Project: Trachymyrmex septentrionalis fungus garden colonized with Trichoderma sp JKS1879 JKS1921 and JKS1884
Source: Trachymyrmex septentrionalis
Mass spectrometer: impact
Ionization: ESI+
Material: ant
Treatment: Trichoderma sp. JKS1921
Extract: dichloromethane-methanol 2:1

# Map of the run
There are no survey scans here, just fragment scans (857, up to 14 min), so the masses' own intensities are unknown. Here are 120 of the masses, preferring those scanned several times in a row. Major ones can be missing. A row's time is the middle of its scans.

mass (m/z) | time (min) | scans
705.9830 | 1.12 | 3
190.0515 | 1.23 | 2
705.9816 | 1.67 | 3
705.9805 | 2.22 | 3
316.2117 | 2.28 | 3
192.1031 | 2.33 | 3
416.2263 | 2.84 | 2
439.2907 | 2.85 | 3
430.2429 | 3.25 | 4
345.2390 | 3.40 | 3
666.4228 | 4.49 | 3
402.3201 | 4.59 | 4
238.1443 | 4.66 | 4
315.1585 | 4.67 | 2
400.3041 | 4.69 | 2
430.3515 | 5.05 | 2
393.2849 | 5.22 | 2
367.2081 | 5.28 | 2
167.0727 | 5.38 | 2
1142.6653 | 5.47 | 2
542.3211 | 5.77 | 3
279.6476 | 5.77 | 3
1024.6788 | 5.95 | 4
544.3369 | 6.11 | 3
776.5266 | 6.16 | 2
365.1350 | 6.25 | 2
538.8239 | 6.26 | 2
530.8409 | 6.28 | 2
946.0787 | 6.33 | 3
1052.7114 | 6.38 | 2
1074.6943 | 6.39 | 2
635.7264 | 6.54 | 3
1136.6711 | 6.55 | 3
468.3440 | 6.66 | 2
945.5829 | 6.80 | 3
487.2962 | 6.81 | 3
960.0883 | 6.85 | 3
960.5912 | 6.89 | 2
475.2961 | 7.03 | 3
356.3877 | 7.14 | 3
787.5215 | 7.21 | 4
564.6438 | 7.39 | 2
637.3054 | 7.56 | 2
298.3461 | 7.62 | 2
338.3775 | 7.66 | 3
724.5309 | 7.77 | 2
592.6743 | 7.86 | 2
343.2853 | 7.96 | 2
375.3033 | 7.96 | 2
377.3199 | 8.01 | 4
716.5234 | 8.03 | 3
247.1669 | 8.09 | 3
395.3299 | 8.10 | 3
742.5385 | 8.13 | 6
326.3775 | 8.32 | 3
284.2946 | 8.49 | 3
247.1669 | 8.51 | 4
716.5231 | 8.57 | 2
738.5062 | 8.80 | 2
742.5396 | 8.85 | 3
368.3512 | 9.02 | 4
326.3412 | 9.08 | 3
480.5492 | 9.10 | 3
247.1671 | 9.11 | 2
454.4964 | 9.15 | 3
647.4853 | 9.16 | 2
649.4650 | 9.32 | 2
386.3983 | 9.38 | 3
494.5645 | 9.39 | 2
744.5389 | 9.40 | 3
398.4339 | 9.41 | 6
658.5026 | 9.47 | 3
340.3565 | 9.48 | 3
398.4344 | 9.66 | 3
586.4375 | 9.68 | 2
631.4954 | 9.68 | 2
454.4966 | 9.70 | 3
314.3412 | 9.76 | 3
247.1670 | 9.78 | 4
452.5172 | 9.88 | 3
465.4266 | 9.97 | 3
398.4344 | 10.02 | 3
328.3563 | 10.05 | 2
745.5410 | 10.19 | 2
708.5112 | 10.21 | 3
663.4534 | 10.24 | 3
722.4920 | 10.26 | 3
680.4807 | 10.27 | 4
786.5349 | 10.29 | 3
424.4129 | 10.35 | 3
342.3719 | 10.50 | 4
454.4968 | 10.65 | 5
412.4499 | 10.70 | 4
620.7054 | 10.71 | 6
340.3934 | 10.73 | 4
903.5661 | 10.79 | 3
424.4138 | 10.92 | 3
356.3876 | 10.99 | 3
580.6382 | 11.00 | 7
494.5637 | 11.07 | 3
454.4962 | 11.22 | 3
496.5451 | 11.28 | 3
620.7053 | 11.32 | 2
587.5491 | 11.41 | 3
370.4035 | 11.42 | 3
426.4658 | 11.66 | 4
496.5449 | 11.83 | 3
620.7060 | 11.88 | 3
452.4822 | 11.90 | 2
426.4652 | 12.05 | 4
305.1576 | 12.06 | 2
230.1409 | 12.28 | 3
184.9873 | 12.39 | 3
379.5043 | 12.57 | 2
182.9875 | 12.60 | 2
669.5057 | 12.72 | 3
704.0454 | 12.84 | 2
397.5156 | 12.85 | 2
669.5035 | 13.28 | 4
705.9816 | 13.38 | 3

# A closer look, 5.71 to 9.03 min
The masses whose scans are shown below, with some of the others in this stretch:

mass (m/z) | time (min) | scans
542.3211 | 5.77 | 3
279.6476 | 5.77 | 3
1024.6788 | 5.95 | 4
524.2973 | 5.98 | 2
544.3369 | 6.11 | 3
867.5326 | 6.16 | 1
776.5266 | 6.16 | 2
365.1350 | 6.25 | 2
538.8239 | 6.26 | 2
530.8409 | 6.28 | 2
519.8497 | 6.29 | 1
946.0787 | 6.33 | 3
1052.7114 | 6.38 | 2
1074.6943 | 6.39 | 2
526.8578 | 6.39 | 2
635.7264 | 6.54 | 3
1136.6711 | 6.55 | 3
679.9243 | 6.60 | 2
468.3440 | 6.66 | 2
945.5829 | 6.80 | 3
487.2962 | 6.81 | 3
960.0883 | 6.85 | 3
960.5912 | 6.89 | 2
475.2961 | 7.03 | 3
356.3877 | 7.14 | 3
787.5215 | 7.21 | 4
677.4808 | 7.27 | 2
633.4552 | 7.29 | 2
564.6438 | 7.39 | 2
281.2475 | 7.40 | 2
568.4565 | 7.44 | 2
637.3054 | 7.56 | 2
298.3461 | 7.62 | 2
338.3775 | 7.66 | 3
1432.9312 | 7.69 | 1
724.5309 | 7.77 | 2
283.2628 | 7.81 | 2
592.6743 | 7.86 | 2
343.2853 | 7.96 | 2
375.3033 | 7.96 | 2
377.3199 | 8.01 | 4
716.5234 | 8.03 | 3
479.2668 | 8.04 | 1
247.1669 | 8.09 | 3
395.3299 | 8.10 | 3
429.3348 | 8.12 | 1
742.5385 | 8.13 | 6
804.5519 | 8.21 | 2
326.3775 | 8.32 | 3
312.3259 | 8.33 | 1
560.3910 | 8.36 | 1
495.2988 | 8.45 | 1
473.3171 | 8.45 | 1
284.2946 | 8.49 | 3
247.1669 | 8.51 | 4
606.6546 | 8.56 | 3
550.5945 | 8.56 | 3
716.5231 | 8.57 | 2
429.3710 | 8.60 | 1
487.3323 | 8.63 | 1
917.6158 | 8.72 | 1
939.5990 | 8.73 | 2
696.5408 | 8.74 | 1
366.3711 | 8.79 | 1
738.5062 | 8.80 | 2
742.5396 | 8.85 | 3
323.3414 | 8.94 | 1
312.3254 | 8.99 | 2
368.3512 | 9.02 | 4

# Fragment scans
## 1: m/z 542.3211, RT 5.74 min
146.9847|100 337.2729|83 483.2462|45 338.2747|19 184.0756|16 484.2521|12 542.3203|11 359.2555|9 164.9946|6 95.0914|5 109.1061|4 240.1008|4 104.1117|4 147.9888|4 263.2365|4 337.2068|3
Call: C26H50NNaO7P+; most likely C26H50NO7P as [M+Na]+. No structure assigned. (p = 0.99). Likely class: Glycerophospholipids.
Peaks: 542.3203 C26H50NNaO7P+ precursor; 359.2555 C21H36NaO3+; 337.2729 C19H38NaO3+; 146.9847 C4H4O4P+

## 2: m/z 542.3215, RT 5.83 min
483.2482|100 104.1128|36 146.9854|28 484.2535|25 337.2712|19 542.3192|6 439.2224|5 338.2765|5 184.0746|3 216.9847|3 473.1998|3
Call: C26H50NNaO7P+; most likely C26H50NO7P as [M+Na]+. No structure assigned. (p = 0.95). Likely class: Glycerophospholipids.
Peaks: 542.3192 C26H50NNaO7P+ precursor; 483.2482 C23H41NaO7P+; 439.2224 C21H37NaO6P+; 337.2712 C19H38NaO3+; 146.9854 C4H4O4P+

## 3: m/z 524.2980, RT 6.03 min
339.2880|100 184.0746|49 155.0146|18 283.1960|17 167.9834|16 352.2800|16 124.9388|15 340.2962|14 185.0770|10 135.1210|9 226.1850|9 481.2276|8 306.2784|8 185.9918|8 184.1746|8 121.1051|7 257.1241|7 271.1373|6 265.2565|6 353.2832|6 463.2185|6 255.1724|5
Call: Composition C24H47NO9P+; not identified further. A better scan would help confirm this.

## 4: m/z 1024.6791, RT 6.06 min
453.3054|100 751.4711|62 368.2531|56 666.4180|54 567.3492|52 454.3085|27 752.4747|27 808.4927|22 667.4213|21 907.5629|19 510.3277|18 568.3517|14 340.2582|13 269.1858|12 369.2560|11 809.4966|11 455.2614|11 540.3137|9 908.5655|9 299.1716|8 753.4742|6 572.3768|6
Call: [M+H]+ of C49H89N11O12; probably Hypocrin NPDG D, CCCCCCCC(=O)NC(C)(C)C(=O)NCC(=O)NC(C(=O)NC(C)(C)C(=O)NCC(=O)NCC(=O)NC(C(=O)NC(C)(C)C(=O)NCC(=O)NC(C(=O)NC(CO)CC(C)C)C(C)C)C(C)C)C(C)C or a near isomer. (p = 0.75).
Peaks: 907.5629 C43H75N10O11+

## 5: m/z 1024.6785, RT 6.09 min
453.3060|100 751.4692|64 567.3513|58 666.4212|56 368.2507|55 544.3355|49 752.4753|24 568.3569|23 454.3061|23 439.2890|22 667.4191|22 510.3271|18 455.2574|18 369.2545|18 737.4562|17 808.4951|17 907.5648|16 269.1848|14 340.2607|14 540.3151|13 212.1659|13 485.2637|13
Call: [M+H]+ of C49H89N11O12; probably Hypocrin NPDG D, CCCCCCCC(=O)NC(C)(C)C(=O)NCC(=O)NC(C(=O)NC(C)(C)C(=O)NCC(=O)NCC(=O)NC(C(=O)NC(C)(C)C(=O)NCC(=O)NC(C(=O)NC(CO)CC(C)C)C(C)C)C(C)C)C(C)C or a near isomer. (p = 0.73).
Peaks: 907.5648 C43H75N10O11+; 368.2507 C14H34N5O6+; 212.1659 C12H22NO2+

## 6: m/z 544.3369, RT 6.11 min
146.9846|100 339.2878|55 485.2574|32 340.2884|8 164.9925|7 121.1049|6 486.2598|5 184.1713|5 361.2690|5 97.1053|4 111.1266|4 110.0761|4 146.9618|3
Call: Tentative composition C28H51NO7P+. (p = 0.71). Likely class: Glycerophospholipids. A better scan would help confirm this.
Peaks: 184.1713 C11H22NO+; 146.9846 C4H4O4P+

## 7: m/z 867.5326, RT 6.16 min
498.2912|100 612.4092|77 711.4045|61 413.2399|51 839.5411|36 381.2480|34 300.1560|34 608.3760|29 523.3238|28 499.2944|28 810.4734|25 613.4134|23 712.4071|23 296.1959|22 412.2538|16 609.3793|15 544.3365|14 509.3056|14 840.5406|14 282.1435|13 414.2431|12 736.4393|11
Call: Precursor loses CO to 839.5411. No formula scored well. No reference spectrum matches.

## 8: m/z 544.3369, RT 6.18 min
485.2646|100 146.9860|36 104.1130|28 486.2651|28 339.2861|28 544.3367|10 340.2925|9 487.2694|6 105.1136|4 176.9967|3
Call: C26H52NNaO7P+; most likely C26H52NO7P as [M+Na]+. No structure assigned. (p = 0.93). Likely class: Glycerophospholipids.
Peaks: 544.3367 C26H52NNaO7P+ precursor; 485.2646 C23H43NaO7P+; 146.9860 C4H4O4P+

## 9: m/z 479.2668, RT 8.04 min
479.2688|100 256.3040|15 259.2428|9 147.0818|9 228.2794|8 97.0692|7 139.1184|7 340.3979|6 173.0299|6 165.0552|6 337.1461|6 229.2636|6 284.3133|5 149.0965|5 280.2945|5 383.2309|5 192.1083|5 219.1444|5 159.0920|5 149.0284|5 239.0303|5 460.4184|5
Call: Tentative composition C28H41NaO3P+. Another ion of the same compound would help confirm this.

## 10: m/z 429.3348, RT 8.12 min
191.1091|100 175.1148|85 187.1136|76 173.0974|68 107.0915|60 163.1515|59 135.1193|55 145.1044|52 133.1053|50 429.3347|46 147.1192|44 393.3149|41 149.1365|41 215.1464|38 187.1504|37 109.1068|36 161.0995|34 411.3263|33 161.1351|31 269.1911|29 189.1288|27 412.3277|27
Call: Precursor loses H2O to 411.3263, 2 H2O to 393.3149. No formula scored well. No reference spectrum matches.

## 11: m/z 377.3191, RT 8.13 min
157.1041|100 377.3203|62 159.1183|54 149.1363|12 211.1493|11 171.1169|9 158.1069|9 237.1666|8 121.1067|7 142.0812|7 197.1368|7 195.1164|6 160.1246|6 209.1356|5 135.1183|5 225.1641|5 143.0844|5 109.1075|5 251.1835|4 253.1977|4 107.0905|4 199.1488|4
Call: Tentative composition C28H41+. Another ion of the same compound would help confirm this.

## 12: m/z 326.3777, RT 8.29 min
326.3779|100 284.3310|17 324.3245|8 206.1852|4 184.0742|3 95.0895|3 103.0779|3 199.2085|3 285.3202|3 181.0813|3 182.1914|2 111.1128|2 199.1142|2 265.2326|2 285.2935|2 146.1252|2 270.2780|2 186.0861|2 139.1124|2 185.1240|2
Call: Tentative composition C22H48N+.

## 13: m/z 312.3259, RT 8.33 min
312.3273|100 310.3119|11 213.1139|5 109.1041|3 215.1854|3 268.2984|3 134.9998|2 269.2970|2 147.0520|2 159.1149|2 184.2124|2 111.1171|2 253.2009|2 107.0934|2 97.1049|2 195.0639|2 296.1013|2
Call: Tentative composition C20H42NO+.

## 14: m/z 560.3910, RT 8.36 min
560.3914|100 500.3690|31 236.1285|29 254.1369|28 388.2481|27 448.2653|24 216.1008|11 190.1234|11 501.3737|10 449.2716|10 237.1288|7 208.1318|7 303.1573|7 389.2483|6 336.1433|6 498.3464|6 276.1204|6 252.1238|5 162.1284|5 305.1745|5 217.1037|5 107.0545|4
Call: C31H55NNaO6+; most likely C31H55NO6 as [M+Na]+. No structure assigned. A better scan would help confirm this. (p = 0.78).
Peaks: 560.3914 C31H55NNaO6+ precursor; 388.2481 C21H35NNaO4+; 336.1433 C15H23NNaO6+; 303.1573 C16H24NaO4+; 276.1204 C13H19NNaO4+; 254.1369 C11H21NNaO4+; 237.1288 C17H17O+; 216.1008 C11H15NNaO2+; 208.1318 C10H19NNaO2+; 190.1234 C12H16NO+; 162.1284 C11H16N+

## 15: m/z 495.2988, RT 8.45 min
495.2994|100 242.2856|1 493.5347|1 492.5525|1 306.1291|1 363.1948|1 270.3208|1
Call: Tentative composition C33H39N2O2+. A better scan would help confirm this.

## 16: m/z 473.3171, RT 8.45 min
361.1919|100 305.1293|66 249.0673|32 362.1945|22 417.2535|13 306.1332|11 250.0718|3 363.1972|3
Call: Candidate ion formulas, none certain: C31H41N2O2+ 0.10. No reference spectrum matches.

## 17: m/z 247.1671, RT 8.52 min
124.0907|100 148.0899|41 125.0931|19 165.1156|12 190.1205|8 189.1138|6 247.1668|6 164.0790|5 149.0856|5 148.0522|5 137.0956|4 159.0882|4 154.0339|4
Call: Tentative composition C12H19N6+. The call may need more than this one scan. Much of the strong signal is not assigned to this ion.

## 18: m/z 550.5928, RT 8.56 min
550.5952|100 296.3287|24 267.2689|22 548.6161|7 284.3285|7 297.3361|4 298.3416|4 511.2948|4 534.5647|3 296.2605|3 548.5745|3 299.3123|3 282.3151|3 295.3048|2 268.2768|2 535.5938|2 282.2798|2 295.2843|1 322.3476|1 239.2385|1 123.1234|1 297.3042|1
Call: Tentative composition C37H76NO+. A better scan would help confirm this.

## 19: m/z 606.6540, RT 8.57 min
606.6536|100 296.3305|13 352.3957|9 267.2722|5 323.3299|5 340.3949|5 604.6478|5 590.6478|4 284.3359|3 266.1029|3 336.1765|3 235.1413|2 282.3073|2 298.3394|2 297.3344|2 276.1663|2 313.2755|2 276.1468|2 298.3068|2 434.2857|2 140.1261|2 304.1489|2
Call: Tentative composition C41H84NO+. A better scan would help confirm this.

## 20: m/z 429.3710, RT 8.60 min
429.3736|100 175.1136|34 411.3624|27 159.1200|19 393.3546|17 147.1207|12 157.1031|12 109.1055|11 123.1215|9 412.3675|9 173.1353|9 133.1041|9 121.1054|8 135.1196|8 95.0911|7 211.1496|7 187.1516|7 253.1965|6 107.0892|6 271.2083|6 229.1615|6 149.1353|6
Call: Composition C29H49O2+; not identified further. A better scan would help confirm this.

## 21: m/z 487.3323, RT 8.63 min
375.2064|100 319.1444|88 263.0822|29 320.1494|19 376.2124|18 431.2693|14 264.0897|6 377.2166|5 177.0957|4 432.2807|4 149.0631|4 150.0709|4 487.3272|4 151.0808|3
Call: Tentative composition C30H48O3P+. A better scan would help confirm this.

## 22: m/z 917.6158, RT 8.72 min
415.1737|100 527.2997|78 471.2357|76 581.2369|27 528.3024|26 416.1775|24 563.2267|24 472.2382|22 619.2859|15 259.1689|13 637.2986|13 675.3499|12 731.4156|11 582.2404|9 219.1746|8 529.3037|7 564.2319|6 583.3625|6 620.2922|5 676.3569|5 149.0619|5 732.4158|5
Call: Tentatively CC(C)(C)c1cc(CCC(=O)OCC(CO)(COC(=O)CCc2cc(C(C)(C)C)c(O)c(C(C)(C)C)c2)COC(=O)CCc2cc(C(C)(C)C)c(O)c(C(C)(C)C)c2)cc(C(C)(C)C)c1O (C56H84O10, [M+H]+). A better scan would help confirm this. (p = 0.68).
Peaks: 731.4156 C44H59O9+; 583.3625 C35H51O7+; 581.2369 C32H37O10+; 563.2267 C32H35O9+; 527.2997 C31H43O7+; 471.2357 C34H31O2+; 415.1737 C30H23O2+; 259.1689 C17H23O2+; 219.1746 C15H23O+
Ranked candidates for C56H84O10 [M+H]+: CC(C)(C)c1cc(CCC(=O)OCC(CO)(COC(=O)CCc2cc(C(C)(C)C)c(O)c(C(C)(C)C)c2)COC(=O)CCc2cc(C(C)(C)C)c(O)c(C(C)(C)C)c2)cc(C(C)(C)C)c1O, p=68%; something else, p=32%

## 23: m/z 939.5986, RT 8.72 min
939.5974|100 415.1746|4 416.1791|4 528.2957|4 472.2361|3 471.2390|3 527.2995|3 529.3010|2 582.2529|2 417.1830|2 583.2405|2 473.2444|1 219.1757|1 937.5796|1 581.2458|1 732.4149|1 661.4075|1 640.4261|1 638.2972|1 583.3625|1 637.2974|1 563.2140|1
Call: Elutes with scan 22, and the two masses fit one molecule, C56H84O10, as [M+H]+ there and [M+Na]+ here. So this ion is probably C56H84NaO10+.
Peaks: 939.5974 C56H84NaO10+ precursor; 661.4075 C39H58NaO7+; 637.2974 C34H46NaO10+; 582.2529 C32H38O10+•; 581.2458 C32H37O10+; 219.1757 C15H23O+
Ranked candidates for C56H84O10 [M+Na]+: CC(C)(C)c1cc(CCC(=O)OCC(CO)(COC(=O)CCc2cc(C(C)(C)C)c(O)c(C(C)(C)C)c2)COC(=O)CCc2cc(C(C)(C)C)c(O)c(C(C)(C)C)c2)cc(C(C)(C)C)c1O, p=38%; something else, p=62%

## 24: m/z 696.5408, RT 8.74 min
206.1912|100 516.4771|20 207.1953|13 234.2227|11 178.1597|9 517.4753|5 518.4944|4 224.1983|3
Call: Tentatively the lipid HexCer 34:3;O2 (C40H73NO8, [M+H]+). (p = 0.60).
Peaks: 518.4944 C34H64NO2+; 234.2227 C16H28N+; 206.1912 C14H24N+; 178.1597 C12H20N+

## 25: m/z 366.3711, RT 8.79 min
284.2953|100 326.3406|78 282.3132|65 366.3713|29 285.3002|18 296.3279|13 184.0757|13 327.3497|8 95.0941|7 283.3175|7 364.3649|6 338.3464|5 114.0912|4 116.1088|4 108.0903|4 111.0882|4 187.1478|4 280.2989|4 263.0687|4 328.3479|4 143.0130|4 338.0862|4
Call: Composition C24H48NO+; not identified further. A better scan would help confirm this.

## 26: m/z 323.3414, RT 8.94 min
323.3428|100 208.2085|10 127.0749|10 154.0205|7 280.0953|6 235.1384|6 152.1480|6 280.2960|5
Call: Tentative composition C21H43N2+.

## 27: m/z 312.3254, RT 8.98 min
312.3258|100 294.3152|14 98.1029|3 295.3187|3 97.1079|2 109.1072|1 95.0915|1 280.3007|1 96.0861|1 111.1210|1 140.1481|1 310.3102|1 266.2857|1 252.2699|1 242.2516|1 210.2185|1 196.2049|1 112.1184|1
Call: C20H42NO+; most likely C20H41NO as [M+H]+. No structure assigned. (p = 0.89).
Peaks: 312.3258 C20H42NO+ precursor; 294.3152 C20H40N+; 280.3007 C19H38N+; 266.2857 C18H36N+; 252.2699 C17H34N+

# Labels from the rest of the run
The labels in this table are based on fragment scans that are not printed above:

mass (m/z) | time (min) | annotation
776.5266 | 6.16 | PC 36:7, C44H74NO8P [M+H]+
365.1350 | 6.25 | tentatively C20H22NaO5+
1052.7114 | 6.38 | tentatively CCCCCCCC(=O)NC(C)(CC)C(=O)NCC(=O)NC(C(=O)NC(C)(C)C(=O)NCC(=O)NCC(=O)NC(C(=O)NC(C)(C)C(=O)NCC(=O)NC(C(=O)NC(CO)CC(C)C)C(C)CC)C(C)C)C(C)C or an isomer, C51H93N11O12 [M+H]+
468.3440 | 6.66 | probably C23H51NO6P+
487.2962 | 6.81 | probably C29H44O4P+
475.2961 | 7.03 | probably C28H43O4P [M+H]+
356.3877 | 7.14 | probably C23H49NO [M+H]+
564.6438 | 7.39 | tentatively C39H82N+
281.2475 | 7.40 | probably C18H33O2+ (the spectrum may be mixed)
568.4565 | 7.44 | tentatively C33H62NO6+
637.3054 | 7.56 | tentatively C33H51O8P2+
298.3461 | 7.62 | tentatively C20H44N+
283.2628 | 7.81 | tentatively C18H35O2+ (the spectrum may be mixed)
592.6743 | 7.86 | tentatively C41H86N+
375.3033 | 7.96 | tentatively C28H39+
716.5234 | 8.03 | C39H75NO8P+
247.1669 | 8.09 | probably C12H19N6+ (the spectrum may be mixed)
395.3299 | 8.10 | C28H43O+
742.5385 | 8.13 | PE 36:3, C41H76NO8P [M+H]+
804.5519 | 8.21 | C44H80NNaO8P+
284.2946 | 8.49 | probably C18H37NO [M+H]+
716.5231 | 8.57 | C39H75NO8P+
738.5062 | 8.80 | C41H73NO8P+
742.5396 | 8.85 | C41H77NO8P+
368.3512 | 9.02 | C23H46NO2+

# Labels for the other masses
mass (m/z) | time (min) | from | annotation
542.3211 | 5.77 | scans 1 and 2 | probably C26H50NO7P [M+Na]+
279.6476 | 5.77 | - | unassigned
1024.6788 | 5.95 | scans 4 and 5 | likely Hypocrin NPDG D or an isomer, C49H89N11O12 [M+H]+
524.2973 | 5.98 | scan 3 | probably C24H47NO9P+
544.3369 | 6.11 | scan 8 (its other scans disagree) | probably C26H52NO7P [M+Na]+
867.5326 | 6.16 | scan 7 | unassigned
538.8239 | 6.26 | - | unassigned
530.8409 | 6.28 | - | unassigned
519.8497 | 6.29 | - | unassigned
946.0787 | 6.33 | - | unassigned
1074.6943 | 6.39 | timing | probably [M+Na]+ of the molecule that gives 1052.7114 (C51H93N11O12)
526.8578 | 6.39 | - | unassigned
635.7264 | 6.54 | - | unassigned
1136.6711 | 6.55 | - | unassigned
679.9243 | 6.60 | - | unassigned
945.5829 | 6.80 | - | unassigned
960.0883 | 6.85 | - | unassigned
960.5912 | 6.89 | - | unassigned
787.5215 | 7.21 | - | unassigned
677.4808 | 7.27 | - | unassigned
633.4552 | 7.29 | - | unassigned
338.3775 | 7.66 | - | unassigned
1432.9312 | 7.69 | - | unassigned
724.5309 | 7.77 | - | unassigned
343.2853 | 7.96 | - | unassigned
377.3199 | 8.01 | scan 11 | tentatively C28H41+
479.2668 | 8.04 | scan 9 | tentatively C28H41NaO3P+
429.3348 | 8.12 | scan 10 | unassigned
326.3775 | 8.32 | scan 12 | tentatively C22H48N+
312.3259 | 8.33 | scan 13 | tentatively C20H42NO+
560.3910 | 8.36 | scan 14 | probably C31H55NO6 [M+Na]+
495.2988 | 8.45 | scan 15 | tentatively C33H39N2O2+
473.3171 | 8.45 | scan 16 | unassigned
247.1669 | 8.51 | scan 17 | tentatively C12H19N6+ (the spectrum may be mixed)
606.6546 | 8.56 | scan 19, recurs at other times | tentatively C41H84NO+ (perhaps background, or a peak's tail)
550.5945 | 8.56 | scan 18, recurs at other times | tentatively C37H76NO+ (perhaps background, or a peak's tail)
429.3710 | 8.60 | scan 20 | probably C29H49O2+
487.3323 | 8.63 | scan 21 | tentatively C30H48O3P+
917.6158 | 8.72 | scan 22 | tentatively CC(C)(C)c1cc(CCC(=O)OCC(CO)(COC(=O)CCc2cc(C(C)(C)C)c(O)c(C(C)(C)C)c2)COC(=O)CCc2cc(C(C)(C)C)c(O)c(C(C)(C)C)c2)cc(C(C)(C)C)c1O, C56H84O10 [M+H]+, usually a lab contaminant
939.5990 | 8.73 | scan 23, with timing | probably [M+Na]+ of the molecule that gives 917.6158 (C56H84O10), usually a lab contaminant
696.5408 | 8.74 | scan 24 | tentatively HexCer 34:3;O2, C40H73NO8 [M+H]+
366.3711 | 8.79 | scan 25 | probably C24H48NO+
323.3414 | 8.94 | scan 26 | tentatively C21H43N2+
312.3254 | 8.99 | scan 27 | probably C20H41NO [M+H]+

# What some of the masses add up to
- At 6.38 min, 2 masses probably come from one molecule, tentatively CCCCCCCC(=O)NC(C)(CC)C(=O)NCC(=O)NC(C(=O)NC(C)(C)C(=O)NCC(=O)NCC(=O)NC(C(=O)NC(C)(C)C(=O)NCC(=O)NC(C(=O)NC(CO)CC(C)C)C(C)CC)C(C)C)C(C)C or an isomer (C51H93N11O12): 1052.7114 [M+H]+ and 1074.6943 [M+Na]+.
- At 8.72 min, 2 masses probably come from one molecule, tentatively CC(C)(C)c1cc(CCC(=O)OCC(CO)(COC(=O)CCc2cc(C(C)(C)C)c(O)c(C(C)(C)C)c2)COC(=O)CCc2cc(C(C)(C)C)c(O)c(C(C)(C)C)c2)cc(C(C)(C)C)c1O (C56H84O10), usually a lab contaminant: 917.6158 [M+H]+ and 939.5990 [M+Na]+.